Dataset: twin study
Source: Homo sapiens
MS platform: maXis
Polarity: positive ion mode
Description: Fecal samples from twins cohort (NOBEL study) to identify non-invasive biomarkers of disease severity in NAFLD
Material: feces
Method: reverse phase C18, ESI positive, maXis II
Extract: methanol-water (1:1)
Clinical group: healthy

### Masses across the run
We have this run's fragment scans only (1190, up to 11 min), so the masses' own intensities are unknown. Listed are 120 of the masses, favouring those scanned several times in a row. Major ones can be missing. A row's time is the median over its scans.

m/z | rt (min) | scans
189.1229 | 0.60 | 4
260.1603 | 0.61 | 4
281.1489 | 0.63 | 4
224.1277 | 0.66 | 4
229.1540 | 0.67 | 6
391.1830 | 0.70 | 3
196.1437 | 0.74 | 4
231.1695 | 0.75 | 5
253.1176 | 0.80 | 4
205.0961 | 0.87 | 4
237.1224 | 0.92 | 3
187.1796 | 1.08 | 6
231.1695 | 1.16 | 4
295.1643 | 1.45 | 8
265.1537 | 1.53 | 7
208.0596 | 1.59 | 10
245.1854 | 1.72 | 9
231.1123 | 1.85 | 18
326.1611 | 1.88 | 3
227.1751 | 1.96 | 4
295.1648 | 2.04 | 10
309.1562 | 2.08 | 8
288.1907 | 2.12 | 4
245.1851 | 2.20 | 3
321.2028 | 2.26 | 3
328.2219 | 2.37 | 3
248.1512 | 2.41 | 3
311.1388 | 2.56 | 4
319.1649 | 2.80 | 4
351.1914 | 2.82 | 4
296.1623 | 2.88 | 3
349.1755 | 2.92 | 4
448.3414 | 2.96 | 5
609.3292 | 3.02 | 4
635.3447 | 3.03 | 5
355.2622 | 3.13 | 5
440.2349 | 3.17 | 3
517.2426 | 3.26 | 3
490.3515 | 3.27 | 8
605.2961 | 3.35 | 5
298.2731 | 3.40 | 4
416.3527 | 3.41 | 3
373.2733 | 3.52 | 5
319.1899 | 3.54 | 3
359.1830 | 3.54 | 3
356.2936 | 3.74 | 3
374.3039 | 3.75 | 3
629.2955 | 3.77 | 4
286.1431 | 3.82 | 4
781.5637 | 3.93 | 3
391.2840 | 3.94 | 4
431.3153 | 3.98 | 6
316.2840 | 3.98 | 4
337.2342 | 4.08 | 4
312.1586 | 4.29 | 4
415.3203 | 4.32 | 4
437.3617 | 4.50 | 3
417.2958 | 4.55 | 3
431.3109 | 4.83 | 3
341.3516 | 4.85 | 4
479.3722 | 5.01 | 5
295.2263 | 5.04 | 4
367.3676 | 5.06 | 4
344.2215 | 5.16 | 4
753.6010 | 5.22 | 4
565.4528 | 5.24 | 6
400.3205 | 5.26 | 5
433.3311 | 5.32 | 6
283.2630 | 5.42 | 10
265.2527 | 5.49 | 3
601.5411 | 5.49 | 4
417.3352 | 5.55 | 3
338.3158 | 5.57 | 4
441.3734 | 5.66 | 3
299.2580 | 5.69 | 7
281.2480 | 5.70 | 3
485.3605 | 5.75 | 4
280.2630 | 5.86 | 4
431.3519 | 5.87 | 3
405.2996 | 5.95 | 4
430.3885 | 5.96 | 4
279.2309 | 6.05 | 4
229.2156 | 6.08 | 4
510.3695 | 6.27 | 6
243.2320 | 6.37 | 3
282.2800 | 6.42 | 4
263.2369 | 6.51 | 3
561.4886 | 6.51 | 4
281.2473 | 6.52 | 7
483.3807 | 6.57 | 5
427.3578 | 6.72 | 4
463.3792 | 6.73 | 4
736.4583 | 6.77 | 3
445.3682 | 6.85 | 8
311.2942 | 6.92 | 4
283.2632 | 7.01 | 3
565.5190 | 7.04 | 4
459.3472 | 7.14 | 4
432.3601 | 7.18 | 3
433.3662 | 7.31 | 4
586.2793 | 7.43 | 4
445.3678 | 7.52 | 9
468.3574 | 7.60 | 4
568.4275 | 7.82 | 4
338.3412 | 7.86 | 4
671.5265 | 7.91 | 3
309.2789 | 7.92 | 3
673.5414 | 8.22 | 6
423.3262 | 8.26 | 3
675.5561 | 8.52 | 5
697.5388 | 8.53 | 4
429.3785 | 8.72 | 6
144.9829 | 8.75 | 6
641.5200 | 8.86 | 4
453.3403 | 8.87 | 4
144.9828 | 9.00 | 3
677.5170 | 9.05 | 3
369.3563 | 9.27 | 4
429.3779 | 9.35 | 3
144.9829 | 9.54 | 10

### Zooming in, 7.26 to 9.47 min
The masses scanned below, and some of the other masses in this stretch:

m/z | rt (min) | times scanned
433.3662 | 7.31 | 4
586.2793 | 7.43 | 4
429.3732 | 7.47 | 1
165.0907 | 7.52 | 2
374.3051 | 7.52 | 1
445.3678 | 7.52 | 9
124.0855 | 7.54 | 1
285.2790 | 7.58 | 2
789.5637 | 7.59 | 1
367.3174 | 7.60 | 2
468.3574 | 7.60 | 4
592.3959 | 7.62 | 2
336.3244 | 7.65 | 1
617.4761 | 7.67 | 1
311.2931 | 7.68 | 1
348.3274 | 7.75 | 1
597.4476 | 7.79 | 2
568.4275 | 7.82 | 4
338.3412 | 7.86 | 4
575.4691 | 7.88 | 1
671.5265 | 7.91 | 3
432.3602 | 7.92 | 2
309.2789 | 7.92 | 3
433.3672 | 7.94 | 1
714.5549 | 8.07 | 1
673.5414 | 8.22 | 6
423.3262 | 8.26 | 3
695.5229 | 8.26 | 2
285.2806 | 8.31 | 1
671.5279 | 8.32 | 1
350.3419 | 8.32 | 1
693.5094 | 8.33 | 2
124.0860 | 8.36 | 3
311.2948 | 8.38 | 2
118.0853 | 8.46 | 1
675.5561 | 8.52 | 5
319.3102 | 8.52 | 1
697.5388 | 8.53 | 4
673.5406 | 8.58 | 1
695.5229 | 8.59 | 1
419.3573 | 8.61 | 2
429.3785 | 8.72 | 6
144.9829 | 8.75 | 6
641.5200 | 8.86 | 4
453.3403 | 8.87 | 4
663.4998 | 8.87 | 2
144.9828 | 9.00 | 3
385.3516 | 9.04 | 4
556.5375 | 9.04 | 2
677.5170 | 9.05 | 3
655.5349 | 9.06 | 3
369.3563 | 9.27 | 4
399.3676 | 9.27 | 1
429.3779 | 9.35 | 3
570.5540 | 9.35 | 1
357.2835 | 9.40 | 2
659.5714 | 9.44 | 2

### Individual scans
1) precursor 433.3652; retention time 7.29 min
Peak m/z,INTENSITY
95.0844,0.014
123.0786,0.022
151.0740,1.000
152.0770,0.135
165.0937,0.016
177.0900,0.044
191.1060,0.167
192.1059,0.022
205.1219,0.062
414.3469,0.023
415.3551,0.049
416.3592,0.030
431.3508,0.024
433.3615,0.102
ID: Likely formula C28H48O3 ([M+H]+, ion C28H49O3+). Class: Prenol lipids.
Peak formulas, by exact mass:
151.0740 C9H11O2+
177.0900 C11H13O2+
191.1060 C12H15O2+
205.1219 C13H17O2+
415.3551 C28H47O2+ loss of H2O
433.3615 precursor

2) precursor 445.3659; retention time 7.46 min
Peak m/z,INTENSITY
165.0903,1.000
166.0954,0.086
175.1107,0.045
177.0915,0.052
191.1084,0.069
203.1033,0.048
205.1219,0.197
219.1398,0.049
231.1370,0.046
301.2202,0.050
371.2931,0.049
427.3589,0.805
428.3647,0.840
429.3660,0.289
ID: Likely formula C29H48O3 ([M+H]+, ion C29H49O3+). Class: Prenol lipids.
Ranked candidates for C29H48O3 [M+H]+:
Cc1c(C)c2c(c(C)c1O)CC(=O)C(C)(CCCC(C)CCCC(C)CCCC(C)C)O2 (4%)
Cc1c(C)c2c(c(C)c1O)CCC(C)(CCCC(C)CCCC(C)CCCC(C)C=O)O2 (in silico) (3%)
Cc1c(C)c2c(c(C)c1O)CCC(C)(CCCC(C)CCCC(C)CCCC1(C)CO1)O2 (in silico) (3%)
something else (90%)
Peak formulas, by exact mass:
165.0903 C10H13O2+
175.1107 C12H15O+
203.1033 C13H15O2+
205.1219 C13H17O2+
231.1370 C15H19O2+
371.2931 C25H39O2+ loss of C4H10O

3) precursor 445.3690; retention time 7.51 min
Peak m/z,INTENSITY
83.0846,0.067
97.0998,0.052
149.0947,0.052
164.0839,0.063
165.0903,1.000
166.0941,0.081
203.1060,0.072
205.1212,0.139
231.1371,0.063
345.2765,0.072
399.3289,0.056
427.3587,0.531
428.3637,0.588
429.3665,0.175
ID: Likely formula C29H48O3 ([M+H]+, ion C29H49O3+). Class: Prenol lipids.
Ranked candidates for C29H48O3 [M+H]+:
Cc1c(C)c2c(c(C)c1O)CC(=O)C(C)(CCCC(C)CCCC(C)CCCC(C)C)O2 (4%)
Cc1c(C)c2c(c(C)c1O)CCC(C)(CCCC(C)CCCC(C)CCCC(C)C=O)O2 (in silico) (3%)
Cc1c(C)c2c(c(C)c1O)CCC(C)(CCCC(C)CCCC(C)CCCC1(C)CO1)O2 (in silico) (3%)
something else (90%)
Peak formulas, by exact mass:
83.0846 C6H11+
97.0998 C7H13+
149.0947 C10H13O+
165.0903 C10H13O2+
203.1060 C13H15O2+
205.1212 C13H17O2+
231.1371 C15H19O2+
345.2765 C23H37O2+

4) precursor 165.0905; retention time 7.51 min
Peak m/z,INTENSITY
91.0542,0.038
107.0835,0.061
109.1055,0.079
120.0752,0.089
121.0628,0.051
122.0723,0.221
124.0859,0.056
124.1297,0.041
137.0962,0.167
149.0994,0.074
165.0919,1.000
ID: Losses from the precursor: CO to 137.0962. Small ions: 137.0962 C9H13O+, 91.0542 C7H7+.

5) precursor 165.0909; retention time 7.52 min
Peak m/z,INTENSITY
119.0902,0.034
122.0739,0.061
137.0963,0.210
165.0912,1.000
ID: Tentative composition C10H13O2+. Possibly formed in the source.
Peak formulas, by exact mass:
137.0963 C9H13O+ loss of CO
165.0912 precursor

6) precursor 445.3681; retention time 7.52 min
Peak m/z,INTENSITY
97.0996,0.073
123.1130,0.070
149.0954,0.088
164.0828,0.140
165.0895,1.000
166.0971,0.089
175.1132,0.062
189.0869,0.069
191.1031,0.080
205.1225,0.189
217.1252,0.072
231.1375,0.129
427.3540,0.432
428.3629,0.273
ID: Likely formula C29H48O3 ([M+H]+, ion C29H49O3+). Class: Prenol lipids.
Ranked candidates for C29H48O3 [M+H]+:
Cc1c(C)c2c(c(C)c1O)CC(=O)C(C)(CCCC(C)CCCC(C)CCCC(C)C)O2 (4%)
Cc1c(C)c2c(c(C)c1O)CCC(C)(CCCC(C)CCCC(C)CCCC(C)C=O)O2 (in silico) (3%)
Cc1c(C)c2c(c(C)c1O)CCC(C)(CCCC(C)CCCC(C)CCCC1(C)CO1)O2 (in silico) (3%)
something else (90%)
Peak formulas, by exact mass:
97.0996 C7H13+
149.0954 C10H13O+
165.0895 C10H13O2+
205.1225 C13H17O2+
231.1375 C15H19O2+
427.3540 C29H47O2+ loss of H2O

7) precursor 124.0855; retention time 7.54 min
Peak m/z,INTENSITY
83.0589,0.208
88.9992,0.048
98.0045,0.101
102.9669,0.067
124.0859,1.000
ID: Composition C6H10N3+; not identified further. This scan alone may not settle the call.

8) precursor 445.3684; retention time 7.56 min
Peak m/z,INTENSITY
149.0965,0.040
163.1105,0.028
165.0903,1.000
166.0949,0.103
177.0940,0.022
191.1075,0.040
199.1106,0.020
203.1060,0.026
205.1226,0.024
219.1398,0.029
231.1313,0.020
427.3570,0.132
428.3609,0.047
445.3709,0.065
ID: Likely formula C29H48O3 ([M+H]+, ion C29H49O3+).
Ranked candidates for C29H48O3 [M+H]+:
Cc1c(C)c2c(c(C)c1O)CC(=O)C(C)(CCCC(C)CCCC(C)CCCC(C)C)O2 (4%)
Cc1c(C)c2c(c(C)c1O)CCC(C)(CCCC(C)CCCC(C)CCCC(C)C=O)O2 (in silico) (3%)
Cc1c(C)c2c(c(C)c1O)CCC(C)(CCCC(C)CCCC(C)CCCC1(C)CO1)O2 (in silico) (3%)
something else (90%)
Peak formulas, by exact mass:
165.0903 C10H13O2+
427.3570 C29H47O2+ loss of H2O

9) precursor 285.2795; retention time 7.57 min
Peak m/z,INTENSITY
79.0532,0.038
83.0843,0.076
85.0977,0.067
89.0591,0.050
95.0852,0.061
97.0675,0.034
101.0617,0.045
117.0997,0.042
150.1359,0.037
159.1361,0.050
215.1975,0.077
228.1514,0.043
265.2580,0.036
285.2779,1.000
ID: Tentative composition C18H37O2+.

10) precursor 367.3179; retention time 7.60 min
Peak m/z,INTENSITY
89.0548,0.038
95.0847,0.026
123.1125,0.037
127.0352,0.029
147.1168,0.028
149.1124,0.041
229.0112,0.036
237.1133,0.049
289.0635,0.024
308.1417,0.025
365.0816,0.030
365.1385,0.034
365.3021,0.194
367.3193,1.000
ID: Small ions: 147.1168 C11H15+, 95.0847 C7H11+.

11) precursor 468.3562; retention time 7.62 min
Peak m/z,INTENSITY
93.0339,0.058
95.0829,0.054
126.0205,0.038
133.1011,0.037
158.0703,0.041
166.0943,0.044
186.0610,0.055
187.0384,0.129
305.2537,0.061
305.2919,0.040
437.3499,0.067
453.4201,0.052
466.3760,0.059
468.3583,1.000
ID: Small ions: 133.1011 C10H13+, 93.0339 C6H5O+.

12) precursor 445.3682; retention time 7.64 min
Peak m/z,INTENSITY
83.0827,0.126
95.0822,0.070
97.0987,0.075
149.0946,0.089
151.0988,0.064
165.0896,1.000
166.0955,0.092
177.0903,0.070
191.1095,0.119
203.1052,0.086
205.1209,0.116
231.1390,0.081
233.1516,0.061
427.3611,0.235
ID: Likely formula C29H48O3 ([M+H]+, ion C29H49O3+). This scan alone may not settle the call.
Peak formulas, by exact mass:
149.0946 C10H13O+
165.0896 C10H13O2+
177.0903 C11H13O2+
203.1052 C13H15O2+
205.1209 C13H17O2+
233.1516 C15H21O2+

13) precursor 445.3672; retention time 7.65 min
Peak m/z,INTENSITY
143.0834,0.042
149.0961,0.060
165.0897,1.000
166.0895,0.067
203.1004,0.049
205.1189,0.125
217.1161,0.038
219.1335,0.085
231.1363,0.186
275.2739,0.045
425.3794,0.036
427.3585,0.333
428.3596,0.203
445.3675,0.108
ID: Likely formula C29H48O3 ([M+H]+, ion C29H49O3+). This scan alone may not settle the call.
Peak formulas, by exact mass:
143.0834 C11H11+
149.0961 C10H13O+
165.0897 C10H13O2+
231.1363 C15H19O2+
445.3675 precursor

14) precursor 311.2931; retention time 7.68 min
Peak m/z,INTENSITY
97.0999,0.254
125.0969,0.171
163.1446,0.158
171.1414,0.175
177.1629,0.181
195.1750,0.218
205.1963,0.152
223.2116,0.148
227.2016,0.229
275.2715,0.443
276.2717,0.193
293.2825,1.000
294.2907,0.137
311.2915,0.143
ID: Composition C20H39O2+; not identified further.
Peak formulas, by exact mass:
97.0999 C7H13+
275.2715 C20H35+ loss of 2 H2O
293.2825 C20H37O+ loss of H2O
311.2915 precursor

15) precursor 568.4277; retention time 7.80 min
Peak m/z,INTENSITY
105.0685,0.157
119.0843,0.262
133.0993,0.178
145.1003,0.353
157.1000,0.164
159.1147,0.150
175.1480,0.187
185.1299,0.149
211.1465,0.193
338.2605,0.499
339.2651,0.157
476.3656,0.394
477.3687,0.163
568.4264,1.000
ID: Small ions: 157.1000 C12H13+, 145.1003 C11H13+.

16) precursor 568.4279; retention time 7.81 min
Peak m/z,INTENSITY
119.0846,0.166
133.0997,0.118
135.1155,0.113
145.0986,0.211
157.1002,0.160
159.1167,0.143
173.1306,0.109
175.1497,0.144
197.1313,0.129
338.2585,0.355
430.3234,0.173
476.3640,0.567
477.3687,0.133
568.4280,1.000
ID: Small ions: 159.1167 C12H15+, 157.1002 C12H13+, 119.0846 C9H11+.

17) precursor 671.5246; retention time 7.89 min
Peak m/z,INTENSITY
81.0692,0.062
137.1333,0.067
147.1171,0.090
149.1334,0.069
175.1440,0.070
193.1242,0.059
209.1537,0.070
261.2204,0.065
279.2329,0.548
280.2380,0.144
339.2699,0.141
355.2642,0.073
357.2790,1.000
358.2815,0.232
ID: Tentative composition C42H71O6+.

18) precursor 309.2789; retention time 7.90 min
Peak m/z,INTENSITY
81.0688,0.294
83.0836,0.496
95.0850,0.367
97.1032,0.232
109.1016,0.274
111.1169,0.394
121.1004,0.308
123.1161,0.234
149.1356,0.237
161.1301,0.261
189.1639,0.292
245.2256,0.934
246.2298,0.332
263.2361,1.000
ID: Likely formula C20H36O2 ([M+H]+, ion C20H37O2+). Class: Fatty Acyls.
Peak formulas, by exact mass:
81.0688 C6H9+
83.0836 C6H11+
95.0850 C7H11+
109.1016 C8H13+
111.1169 C8H15+
121.1004 C9H13+
123.1161 C9H15+
161.1301 C12H17+
245.2256 C18H29+
263.2361 C18H31O+ loss of C2H6O

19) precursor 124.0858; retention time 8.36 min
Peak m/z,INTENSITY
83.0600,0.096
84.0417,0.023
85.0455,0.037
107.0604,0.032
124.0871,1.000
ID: Composition C6H10N3+; not identified further.
Peak formulas, by exact mass:
83.0600 C4H7N2+ loss of C2H3N
107.0604 C6H7N2+ loss of NH3
124.0871 precursor

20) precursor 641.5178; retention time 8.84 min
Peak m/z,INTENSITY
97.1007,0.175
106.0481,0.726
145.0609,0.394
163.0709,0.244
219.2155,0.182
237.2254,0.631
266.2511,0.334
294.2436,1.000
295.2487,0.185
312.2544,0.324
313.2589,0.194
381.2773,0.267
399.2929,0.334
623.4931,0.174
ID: Small ions: 106.0481 C3H8NO3+, 97.1007 C7H13+.

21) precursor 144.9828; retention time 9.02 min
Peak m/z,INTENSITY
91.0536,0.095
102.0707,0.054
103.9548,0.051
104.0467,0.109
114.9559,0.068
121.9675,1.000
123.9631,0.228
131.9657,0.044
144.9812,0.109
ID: Tentative composition C5H2N2NaS+. This scan alone may not settle the call. Much of the strong signal is not assigned to this ion.

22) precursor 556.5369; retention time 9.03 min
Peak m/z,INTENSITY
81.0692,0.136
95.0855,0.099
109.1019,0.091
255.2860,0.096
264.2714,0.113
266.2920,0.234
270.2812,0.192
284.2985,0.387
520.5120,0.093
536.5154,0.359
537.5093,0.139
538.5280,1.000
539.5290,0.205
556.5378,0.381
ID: Small ions: 95.0855 C7H11+, 81.0692 C6H9+.

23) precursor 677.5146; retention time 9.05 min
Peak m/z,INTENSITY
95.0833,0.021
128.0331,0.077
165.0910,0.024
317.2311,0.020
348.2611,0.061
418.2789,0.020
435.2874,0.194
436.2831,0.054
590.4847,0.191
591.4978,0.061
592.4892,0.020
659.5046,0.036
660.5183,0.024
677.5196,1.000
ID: Losses from the precursor: H2O to 659.5046. Small ions: 128.0331 C5H6NO3+.

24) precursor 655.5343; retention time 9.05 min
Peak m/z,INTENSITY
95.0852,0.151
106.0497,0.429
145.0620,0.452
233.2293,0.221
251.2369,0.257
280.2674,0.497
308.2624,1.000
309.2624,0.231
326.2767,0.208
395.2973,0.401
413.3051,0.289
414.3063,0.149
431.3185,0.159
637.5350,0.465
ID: Tentative composition C42H71O5+. This scan alone may not settle the call. Much of the strong signal is not assigned to this ion.

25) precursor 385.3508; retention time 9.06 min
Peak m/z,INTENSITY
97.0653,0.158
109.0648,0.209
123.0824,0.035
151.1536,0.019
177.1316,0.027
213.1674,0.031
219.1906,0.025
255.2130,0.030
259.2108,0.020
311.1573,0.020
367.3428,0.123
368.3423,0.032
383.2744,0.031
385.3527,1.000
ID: Small ions: 97.0653 C6H9O+.

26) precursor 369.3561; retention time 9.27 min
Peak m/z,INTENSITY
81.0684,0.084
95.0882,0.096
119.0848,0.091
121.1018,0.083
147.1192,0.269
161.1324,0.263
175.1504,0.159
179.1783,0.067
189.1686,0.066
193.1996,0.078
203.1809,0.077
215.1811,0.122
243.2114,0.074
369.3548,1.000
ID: Small ions: 161.1324 C12H17+, 119.0848 C9H11+.

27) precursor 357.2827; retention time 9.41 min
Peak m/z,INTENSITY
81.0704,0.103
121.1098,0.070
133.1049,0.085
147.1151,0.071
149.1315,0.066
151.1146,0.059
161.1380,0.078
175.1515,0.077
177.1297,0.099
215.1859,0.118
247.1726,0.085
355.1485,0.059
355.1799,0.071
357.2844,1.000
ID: Small ions: 161.1380 C6H17N4O+, 149.1315 C11H17+, 81.0704 C6H9+.

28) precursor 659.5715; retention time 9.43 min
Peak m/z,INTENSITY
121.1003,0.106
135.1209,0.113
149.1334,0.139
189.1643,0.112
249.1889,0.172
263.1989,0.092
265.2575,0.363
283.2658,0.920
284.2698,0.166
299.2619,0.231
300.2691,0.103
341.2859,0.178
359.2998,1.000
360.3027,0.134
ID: Small ions: 121.1003 C9H13+.

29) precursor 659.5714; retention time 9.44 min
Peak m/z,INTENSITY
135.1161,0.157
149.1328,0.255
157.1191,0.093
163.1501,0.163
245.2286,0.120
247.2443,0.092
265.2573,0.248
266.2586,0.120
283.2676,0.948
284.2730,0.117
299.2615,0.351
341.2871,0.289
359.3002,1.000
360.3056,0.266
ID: Small ions: 149.1328 C11H17+, 135.1161 C10H15+.

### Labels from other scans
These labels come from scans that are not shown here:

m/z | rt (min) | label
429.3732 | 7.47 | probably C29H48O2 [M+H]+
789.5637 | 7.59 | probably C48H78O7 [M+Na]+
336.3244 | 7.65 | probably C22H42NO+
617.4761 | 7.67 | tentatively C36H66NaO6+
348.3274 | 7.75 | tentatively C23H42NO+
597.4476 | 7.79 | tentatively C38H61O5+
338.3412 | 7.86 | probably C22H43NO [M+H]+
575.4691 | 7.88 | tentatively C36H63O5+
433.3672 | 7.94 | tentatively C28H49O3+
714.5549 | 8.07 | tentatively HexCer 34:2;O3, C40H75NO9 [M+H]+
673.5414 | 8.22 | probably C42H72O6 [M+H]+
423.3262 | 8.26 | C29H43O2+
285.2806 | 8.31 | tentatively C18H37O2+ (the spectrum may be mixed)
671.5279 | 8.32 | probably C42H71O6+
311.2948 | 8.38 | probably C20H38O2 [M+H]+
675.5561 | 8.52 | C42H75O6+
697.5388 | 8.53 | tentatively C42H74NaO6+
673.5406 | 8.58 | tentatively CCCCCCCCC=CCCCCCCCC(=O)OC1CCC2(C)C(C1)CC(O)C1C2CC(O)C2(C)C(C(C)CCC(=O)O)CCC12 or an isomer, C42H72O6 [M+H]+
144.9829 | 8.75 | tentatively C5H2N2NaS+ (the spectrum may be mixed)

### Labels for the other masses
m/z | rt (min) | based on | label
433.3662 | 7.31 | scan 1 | probably C28H48O3 [M+H]+
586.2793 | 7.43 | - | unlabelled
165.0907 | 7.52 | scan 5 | tentatively C10H13O2+
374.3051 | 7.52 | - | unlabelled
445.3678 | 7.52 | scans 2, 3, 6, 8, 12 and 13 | probably C29H48O3 [M+H]+
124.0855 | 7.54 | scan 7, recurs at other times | probably C6H10N3+ (perhaps background, or a peak's tail)
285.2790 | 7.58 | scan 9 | tentatively C18H37O2+
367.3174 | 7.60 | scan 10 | unlabelled
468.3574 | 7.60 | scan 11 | unlabelled
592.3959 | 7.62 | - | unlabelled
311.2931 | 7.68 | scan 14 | C20H39O2+
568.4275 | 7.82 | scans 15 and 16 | unlabelled
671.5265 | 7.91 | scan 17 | tentatively C42H71O6+
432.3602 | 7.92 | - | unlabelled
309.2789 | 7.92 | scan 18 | probably C20H36O2 [M+H]+
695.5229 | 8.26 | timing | probably [M+Na]+ of the molecule that gives 673.5414 (C42H72O6)
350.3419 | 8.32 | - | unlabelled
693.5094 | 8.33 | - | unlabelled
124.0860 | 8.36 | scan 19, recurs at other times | C6H10N3+ (perhaps background, or a peak's tail)
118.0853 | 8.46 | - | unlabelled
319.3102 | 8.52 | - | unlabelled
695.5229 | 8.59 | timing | probably [M+Na]+ of the molecule that gives 673.5406 (C42H72O6)
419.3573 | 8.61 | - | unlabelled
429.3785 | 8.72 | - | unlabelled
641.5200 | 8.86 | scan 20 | unlabelled
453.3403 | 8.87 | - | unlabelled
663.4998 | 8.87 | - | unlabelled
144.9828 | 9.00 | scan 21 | tentatively C5H2N2NaS+ (the spectrum may be mixed)
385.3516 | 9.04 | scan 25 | unlabelled
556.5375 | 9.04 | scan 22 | unlabelled
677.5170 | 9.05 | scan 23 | unlabelled
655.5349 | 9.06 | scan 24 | tentatively C42H71O5+ (the spectrum may be mixed)
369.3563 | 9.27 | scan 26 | unlabelled
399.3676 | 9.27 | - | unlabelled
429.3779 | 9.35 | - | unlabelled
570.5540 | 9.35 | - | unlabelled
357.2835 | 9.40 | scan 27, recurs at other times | unlabelled (perhaps background, or a peak's tail)
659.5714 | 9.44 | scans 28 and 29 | unlabelled

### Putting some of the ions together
- At 8.22 min, 2 masses probably come from one molecule, C42H72O6: 673.5414 [M+H]+ and 695.5229 [M+Na]+.
- At 8.58 min, 2 masses probably come from one molecule, tentatively CCCCCCCCC=CCCCCCCCC(=O)OC1CCC2(C)C(C1)CC(O)C1C2CC(O)C2(C)C(C(C)CCC(=O)O)CCC12 or an isomer (C42H72O6): 673.5406 [M+H]+ and 695.5229 [M+Na]+.